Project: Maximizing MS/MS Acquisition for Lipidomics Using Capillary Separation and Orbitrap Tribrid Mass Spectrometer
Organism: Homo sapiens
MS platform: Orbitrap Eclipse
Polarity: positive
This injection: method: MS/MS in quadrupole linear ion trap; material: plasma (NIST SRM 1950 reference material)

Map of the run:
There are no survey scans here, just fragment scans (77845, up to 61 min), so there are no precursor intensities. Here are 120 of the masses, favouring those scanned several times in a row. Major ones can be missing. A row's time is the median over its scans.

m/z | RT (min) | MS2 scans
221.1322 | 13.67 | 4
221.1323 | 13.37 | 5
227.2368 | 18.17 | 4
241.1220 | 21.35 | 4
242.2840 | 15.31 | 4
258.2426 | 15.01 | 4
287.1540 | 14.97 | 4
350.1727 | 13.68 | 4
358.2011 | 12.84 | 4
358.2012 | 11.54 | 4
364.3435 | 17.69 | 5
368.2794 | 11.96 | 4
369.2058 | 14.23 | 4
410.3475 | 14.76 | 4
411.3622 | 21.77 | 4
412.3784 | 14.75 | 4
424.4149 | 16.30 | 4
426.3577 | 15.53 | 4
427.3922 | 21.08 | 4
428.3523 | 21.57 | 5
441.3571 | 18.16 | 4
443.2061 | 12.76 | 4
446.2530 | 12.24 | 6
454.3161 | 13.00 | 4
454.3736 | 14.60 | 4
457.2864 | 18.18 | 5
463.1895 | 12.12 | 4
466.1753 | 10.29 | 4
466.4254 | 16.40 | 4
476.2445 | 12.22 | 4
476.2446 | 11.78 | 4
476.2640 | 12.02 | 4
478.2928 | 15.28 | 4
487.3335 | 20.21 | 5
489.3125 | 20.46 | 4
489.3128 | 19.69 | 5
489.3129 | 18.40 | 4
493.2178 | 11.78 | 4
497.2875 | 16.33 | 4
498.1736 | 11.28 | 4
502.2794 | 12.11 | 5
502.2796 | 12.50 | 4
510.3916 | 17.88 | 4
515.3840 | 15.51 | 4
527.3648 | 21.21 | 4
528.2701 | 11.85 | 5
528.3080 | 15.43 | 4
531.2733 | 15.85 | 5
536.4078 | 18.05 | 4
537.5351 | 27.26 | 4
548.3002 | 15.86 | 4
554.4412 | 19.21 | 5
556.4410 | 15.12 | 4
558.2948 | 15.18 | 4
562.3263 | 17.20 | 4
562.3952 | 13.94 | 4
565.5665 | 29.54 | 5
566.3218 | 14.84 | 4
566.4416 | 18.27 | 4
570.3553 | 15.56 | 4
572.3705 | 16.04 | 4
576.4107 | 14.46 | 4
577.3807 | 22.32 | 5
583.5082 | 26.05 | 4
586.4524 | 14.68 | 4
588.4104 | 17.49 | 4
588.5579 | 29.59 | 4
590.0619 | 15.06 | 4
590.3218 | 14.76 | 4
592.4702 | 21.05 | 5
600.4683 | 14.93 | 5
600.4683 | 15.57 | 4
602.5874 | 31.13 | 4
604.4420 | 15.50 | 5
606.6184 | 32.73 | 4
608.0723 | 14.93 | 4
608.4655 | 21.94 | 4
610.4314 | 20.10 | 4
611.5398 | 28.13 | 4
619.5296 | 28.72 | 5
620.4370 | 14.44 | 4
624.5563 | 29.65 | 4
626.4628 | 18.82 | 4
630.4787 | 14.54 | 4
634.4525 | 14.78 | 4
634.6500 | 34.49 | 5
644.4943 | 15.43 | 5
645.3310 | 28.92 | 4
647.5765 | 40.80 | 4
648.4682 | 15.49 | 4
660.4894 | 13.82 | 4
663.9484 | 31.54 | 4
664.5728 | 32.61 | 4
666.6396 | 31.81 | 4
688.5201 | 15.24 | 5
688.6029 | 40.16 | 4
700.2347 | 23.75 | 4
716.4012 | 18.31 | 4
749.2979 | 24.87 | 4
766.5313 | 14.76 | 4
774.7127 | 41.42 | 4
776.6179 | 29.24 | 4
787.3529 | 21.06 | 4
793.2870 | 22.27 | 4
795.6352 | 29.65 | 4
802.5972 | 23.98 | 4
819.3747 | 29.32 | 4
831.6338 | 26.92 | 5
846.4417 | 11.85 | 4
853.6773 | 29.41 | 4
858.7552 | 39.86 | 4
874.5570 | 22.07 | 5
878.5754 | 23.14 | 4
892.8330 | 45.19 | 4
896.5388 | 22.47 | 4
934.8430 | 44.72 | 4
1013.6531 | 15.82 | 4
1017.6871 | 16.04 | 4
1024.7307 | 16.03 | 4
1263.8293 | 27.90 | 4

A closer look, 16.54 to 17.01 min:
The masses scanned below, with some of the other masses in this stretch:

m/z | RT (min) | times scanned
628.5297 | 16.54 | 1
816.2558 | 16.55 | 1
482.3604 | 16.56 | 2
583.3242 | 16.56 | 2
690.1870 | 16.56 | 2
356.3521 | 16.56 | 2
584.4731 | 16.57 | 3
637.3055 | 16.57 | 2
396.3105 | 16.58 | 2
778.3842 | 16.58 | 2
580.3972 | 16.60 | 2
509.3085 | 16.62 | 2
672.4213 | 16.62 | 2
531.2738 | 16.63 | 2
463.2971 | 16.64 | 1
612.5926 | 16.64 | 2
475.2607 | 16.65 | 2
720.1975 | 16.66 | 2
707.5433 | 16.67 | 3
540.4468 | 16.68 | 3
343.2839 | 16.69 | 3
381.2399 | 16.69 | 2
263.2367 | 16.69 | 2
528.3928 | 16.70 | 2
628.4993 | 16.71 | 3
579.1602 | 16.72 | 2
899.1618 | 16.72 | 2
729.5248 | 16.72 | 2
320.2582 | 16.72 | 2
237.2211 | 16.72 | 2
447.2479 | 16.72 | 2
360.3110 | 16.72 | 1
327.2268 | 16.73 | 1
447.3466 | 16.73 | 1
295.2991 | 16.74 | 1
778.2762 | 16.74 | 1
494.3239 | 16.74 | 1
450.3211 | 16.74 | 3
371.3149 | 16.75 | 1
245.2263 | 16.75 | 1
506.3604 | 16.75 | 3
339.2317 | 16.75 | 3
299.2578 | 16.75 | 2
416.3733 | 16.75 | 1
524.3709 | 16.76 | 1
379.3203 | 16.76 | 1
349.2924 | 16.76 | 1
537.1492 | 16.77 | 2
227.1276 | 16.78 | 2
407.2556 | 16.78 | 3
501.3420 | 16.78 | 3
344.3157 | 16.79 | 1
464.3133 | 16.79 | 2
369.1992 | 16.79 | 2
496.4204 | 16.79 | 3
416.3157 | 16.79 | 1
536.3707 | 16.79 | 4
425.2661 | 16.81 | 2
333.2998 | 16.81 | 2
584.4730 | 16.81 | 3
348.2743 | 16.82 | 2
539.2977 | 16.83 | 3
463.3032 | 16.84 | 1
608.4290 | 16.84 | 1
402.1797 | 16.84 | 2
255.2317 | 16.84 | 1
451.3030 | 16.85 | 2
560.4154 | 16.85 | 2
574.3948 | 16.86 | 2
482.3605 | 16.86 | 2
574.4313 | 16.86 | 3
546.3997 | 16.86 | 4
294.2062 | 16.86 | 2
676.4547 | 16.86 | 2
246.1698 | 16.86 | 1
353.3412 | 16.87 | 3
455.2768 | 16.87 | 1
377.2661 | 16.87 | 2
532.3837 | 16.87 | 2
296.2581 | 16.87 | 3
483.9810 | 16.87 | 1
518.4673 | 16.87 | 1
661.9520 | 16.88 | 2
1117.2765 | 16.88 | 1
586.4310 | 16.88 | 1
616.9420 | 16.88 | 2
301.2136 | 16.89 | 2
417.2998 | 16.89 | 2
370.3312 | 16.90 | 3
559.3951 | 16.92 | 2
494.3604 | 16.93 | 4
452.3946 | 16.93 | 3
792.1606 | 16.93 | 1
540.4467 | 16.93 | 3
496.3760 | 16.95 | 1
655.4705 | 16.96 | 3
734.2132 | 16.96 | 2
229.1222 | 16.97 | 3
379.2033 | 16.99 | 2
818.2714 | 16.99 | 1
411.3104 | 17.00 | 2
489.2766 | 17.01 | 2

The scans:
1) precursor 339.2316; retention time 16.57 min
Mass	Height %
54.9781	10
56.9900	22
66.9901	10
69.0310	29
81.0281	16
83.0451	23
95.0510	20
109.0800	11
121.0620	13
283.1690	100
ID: Best ion formula, uncertain: C23H31O2+.

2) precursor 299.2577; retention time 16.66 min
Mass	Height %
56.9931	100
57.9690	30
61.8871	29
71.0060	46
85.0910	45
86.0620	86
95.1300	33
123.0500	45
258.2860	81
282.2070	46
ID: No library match. Formula: undetermined.

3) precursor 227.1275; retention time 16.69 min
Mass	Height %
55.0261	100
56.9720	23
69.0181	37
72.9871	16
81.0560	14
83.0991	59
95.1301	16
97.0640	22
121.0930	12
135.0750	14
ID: Ion formula C12H19O4+; adduct and structure open. A better scan would help confirm this. Some main peaks are unassigned, so the spectrum may be mixed.

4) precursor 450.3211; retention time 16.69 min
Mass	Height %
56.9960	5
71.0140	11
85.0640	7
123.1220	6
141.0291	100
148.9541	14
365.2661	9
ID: Best ion formula, uncertain: C26H44NO5+. A better scan would help confirm this. Some main peaks are unassigned, so the spectrum may be mixed.

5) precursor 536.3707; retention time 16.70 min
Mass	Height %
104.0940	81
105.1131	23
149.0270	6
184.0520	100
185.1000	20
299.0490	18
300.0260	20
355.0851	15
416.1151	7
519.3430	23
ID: Ion formula C27H55NO7P+; adduct and structure open. A better scan would help confirm this. Some main peaks are unassigned, so the spectrum may be mixed.

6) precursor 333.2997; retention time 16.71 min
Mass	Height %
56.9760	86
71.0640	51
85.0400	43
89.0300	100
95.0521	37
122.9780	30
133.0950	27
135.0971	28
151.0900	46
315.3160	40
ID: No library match. Formula: undetermined.

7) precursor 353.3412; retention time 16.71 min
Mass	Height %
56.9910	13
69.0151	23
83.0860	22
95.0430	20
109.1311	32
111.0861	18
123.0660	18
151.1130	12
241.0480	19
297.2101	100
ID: Ion formula C23H45O2+; adduct and structure open. A better scan would help confirm this. Some main peaks are unassigned, so the spectrum may be mixed.

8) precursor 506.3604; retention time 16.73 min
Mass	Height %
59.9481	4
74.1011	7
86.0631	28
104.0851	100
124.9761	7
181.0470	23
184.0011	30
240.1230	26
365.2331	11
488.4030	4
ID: Best ion formula, uncertain: C26H53NO6P+. A better scan would help confirm this.

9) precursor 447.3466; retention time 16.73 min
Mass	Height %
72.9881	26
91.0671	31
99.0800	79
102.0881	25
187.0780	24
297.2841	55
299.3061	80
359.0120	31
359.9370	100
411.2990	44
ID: Best ion formula, uncertain: C28H47O4+. Some main peaks are unassigned, so the spectrum may be mixed.

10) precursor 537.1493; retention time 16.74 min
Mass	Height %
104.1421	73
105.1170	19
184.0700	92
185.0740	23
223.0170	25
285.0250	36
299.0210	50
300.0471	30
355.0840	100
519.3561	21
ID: Reads as siloxane background ion. A better scan would help confirm this.

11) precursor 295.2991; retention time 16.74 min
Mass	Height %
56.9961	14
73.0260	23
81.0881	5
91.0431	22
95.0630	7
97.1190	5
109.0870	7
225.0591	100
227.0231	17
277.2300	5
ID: Best ion formula, uncertain: C20H39O+. A better scan would help confirm this. Some main peaks are unassigned, so the spectrum may be mixed.

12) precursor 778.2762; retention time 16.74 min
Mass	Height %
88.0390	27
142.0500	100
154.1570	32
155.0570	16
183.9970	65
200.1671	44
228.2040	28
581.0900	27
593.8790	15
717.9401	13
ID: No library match. Formula: undetermined.

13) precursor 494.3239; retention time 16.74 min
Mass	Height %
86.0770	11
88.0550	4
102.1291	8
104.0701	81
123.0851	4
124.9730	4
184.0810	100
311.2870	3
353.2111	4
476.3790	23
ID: Best ion formula, uncertain: C24H49NO7P+.

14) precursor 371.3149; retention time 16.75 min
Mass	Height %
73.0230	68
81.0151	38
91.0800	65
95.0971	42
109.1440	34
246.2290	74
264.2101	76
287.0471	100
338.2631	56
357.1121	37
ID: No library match. Formula: undetermined.

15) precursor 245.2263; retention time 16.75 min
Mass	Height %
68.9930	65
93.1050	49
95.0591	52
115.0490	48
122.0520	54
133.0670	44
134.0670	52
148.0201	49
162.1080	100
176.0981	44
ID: Best ion formula, uncertain: C18H29+. This ion alone may not settle the call. Some main peaks are unassigned, so the spectrum may be mixed.

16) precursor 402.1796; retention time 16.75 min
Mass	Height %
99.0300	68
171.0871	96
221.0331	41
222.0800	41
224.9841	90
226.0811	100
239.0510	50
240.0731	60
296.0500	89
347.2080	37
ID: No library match. Formula: undetermined.

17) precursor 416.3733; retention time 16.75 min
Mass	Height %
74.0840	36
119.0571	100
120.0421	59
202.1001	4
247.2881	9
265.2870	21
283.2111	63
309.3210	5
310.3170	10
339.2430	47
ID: Best ion formula, uncertain: C24H50NO4+.

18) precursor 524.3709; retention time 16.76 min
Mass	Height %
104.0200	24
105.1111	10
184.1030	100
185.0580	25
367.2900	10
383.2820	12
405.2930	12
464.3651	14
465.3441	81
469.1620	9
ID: Ion formula C26H55NO7P+; adduct and structure open. A better scan would help confirm this. Some main peaks are unassigned, so the spectrum may be mixed.

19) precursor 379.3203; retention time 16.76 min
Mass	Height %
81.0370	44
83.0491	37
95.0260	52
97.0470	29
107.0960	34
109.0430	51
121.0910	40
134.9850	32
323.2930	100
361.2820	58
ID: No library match. Formula: undetermined.

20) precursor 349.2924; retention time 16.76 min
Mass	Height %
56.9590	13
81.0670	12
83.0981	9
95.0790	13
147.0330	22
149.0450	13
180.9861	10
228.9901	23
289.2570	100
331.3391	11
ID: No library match. Formula: undetermined.

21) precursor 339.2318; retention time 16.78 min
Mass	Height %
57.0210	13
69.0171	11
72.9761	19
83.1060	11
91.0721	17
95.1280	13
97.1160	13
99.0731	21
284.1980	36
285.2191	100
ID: Best ion formula, uncertain: C23H31O2+. Some main peaks are unassigned, so the spectrum may be mixed.

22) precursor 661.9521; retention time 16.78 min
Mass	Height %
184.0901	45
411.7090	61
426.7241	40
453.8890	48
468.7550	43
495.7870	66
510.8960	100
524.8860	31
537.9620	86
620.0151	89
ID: Reads as inorganic or metal-containing ion.

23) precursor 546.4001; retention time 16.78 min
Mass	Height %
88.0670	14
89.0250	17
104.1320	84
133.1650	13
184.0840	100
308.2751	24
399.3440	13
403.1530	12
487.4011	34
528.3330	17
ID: Best ion formula, uncertain: C29H56NO8+. A better scan would help confirm this. Some main peaks are unassigned, so the spectrum may be mixed.

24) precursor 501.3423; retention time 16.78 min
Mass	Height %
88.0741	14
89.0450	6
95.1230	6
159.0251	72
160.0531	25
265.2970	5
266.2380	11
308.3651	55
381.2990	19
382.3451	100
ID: Ion formula C27H49O8+; adduct and structure open. A better scan would help confirm this.

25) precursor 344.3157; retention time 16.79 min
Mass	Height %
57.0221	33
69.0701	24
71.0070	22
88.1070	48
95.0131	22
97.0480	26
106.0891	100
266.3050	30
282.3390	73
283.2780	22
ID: Best ion formula, uncertain: C20H42NO3+. Some main peaks are unassigned, so the spectrum may be mixed.

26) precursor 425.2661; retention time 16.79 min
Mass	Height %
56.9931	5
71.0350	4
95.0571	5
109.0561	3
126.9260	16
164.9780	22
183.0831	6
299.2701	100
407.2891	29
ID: Ion formula C20H42O7P+; adduct and structure open. A better scan would help confirm this.

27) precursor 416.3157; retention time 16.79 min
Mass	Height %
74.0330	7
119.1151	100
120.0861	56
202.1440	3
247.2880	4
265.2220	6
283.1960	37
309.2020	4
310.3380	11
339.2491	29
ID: Best ion formula, uncertain: C26H42NO3+. A better scan would help confirm this. Some main peaks are unassigned, so the spectrum may be mixed.

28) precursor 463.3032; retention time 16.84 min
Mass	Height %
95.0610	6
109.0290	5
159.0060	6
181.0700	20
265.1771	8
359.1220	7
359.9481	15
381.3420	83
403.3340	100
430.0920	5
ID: Ion formula C25H44NaO6+; adduct and structure open. This ion alone may not settle the call.

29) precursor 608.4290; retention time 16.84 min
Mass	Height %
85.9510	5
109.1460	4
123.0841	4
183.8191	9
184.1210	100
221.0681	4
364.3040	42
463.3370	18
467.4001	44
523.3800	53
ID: Best ion formula, uncertain: C31H63NO8P+. A better scan would help confirm this.

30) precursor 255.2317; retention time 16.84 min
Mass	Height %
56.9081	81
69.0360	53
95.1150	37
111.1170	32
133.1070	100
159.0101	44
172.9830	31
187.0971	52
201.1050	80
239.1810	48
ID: Best ion formula, uncertain: C16H31O2+. Some main peaks are unassigned, so the spectrum may be mixed.

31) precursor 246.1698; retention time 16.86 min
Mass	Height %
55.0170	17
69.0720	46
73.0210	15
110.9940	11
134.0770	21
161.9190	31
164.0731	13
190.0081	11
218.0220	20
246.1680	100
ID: Best ion formula, uncertain: C12H24NO4+. Some main peaks are unassigned, so the spectrum may be mixed.

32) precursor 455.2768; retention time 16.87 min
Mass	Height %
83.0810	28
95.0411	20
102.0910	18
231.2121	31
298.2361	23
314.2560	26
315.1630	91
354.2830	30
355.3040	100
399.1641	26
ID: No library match. Formula: undetermined. Precursor loses C2H8NO4P to 314.2560.

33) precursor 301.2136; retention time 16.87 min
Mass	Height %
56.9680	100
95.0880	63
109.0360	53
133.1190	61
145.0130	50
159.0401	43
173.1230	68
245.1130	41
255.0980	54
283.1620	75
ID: Best ion formula, uncertain: C18H30NaO2+. This ion alone may not settle the call.

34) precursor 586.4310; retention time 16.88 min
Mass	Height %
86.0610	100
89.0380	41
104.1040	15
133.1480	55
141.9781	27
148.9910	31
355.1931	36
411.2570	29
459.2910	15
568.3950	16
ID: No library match. Formula: undetermined.

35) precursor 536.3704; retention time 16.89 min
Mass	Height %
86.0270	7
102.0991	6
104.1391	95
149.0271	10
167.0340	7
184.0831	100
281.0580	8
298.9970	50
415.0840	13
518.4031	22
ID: Ion formula C27H55NO7P+; adduct and structure open. A better scan would help confirm this. Some main peaks are unassigned, so the spectrum may be mixed.

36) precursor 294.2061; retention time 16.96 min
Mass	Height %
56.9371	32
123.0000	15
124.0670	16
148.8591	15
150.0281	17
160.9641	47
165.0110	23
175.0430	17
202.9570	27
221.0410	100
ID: Best ion formula, uncertain: C17H28NO3+. Some main peaks are unassigned, so the spectrum may be mixed.

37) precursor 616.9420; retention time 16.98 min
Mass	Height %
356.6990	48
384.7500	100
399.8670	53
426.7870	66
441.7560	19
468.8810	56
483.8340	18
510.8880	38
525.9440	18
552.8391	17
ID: Reads as inorganic or metal-containing ion.

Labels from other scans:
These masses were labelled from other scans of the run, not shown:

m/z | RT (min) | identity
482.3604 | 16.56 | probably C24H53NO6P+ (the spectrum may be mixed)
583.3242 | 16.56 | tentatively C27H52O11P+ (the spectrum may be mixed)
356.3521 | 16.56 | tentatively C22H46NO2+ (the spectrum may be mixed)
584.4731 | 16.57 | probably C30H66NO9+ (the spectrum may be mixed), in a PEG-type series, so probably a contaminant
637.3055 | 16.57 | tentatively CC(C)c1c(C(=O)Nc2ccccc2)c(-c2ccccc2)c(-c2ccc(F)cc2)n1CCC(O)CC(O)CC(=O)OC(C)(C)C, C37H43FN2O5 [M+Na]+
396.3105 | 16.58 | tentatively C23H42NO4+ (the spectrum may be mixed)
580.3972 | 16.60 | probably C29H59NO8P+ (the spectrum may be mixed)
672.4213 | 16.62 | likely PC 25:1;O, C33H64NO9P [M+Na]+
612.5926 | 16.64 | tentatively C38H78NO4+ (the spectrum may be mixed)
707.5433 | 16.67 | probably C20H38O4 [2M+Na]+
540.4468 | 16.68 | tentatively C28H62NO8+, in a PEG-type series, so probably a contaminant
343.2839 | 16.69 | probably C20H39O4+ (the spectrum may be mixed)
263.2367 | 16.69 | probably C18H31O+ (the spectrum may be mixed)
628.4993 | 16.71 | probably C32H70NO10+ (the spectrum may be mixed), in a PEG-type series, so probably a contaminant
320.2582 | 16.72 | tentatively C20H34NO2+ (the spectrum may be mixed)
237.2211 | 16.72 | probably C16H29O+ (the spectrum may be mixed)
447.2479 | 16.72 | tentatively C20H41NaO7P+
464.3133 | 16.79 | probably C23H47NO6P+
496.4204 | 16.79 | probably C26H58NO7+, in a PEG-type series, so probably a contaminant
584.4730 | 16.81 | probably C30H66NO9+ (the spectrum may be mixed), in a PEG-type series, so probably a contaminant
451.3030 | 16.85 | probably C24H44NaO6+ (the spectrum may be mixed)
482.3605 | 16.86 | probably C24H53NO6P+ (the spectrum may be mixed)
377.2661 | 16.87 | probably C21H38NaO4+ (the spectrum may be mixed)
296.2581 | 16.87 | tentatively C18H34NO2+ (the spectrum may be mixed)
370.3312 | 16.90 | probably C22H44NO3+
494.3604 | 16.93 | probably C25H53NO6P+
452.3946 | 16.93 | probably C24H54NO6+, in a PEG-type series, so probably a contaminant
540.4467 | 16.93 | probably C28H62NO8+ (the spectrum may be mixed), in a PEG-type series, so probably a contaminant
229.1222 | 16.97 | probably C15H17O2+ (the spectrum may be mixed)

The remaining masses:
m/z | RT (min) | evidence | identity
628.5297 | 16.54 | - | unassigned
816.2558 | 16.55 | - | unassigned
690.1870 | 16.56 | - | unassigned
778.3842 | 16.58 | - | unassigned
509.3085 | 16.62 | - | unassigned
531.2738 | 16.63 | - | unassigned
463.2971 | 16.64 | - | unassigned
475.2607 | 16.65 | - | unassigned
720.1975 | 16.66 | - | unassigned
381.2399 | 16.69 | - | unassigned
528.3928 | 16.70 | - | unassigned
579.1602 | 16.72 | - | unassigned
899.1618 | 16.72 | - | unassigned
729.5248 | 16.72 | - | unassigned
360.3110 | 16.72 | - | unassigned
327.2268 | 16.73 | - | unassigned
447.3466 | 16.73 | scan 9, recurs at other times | tentatively C28H47O4+ (the spectrum may be mixed) (perhaps background, or a peak's tail)
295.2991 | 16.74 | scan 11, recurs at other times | tentatively C20H39O+ (the spectrum may be mixed) (perhaps background, or a peak's tail)
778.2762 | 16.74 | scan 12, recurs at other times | unassigned (perhaps background, or a peak's tail)
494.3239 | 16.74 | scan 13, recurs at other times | tentatively C24H49NO7P+ (perhaps background, or a peak's tail)
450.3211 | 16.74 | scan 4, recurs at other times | tentatively C26H44NO5+ (the spectrum may be mixed) (perhaps background, or a peak's tail)
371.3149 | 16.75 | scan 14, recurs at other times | unassigned (perhaps background, or a peak's tail)
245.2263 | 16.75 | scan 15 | tentatively C18H29+ (the spectrum may be mixed)
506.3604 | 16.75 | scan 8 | tentatively C26H53NO6P+
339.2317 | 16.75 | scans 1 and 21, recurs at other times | tentatively C23H31O2+ (perhaps background, or a peak's tail)
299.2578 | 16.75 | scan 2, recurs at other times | unassigned (perhaps background, or a peak's tail)
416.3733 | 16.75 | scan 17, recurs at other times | tentatively C24H50NO4+ (perhaps background, or a peak's tail)
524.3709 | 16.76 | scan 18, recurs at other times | probably C26H55NO7P+ (the spectrum may be mixed) (perhaps background, or a peak's tail)
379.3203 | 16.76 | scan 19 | unassigned
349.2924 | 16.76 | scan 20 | unassigned
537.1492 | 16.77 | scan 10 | probably a siloxane background ion
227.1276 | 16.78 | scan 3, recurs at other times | probably C12H19O4+ (the spectrum may be mixed) (perhaps background, or a peak's tail)
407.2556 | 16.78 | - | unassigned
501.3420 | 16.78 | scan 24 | probably C27H49O8+
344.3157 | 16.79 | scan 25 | tentatively C20H42NO3+ (the spectrum may be mixed)
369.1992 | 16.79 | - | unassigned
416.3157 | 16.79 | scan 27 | tentatively C26H42NO3+ (the spectrum may be mixed)
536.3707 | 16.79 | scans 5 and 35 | probably C27H55NO7P+ (the spectrum may be mixed)
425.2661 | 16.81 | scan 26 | probably C20H42O7P+
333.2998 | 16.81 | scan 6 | unassigned
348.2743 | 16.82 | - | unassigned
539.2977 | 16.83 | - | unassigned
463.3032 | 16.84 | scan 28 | probably C25H44NaO6+
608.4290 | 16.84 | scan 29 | tentatively C31H63NO8P+
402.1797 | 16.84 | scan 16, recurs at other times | unassigned (perhaps background, or a peak's tail)
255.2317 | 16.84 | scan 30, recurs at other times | tentatively C16H31O2+ (the spectrum may be mixed) (perhaps background, or a peak's tail)
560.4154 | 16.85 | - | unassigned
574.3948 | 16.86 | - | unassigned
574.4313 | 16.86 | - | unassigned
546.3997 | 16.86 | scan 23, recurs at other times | tentatively C29H56NO8+ (the spectrum may be mixed) (perhaps background, or a peak's tail)
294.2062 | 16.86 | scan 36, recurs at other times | tentatively C17H28NO3+ (the spectrum may be mixed) (perhaps background, or a peak's tail)
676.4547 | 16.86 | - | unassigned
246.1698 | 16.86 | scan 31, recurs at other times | tentatively C12H24NO4+ (the spectrum may be mixed) (perhaps background, or a peak's tail)
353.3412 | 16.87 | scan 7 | probably C23H45O2+ (the spectrum may be mixed)
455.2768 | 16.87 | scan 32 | unassigned
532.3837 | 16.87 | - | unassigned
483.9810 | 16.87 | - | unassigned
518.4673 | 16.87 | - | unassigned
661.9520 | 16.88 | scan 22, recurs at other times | probably an inorganic or metal-containing ion (perhaps background, or a peak's tail)
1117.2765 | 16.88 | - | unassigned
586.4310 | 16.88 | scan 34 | unassigned
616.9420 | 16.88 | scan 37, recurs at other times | probably an inorganic or metal-containing ion (perhaps background, or a peak's tail)
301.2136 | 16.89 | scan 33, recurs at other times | tentatively C18H30NaO2+ (perhaps background, or a peak's tail)
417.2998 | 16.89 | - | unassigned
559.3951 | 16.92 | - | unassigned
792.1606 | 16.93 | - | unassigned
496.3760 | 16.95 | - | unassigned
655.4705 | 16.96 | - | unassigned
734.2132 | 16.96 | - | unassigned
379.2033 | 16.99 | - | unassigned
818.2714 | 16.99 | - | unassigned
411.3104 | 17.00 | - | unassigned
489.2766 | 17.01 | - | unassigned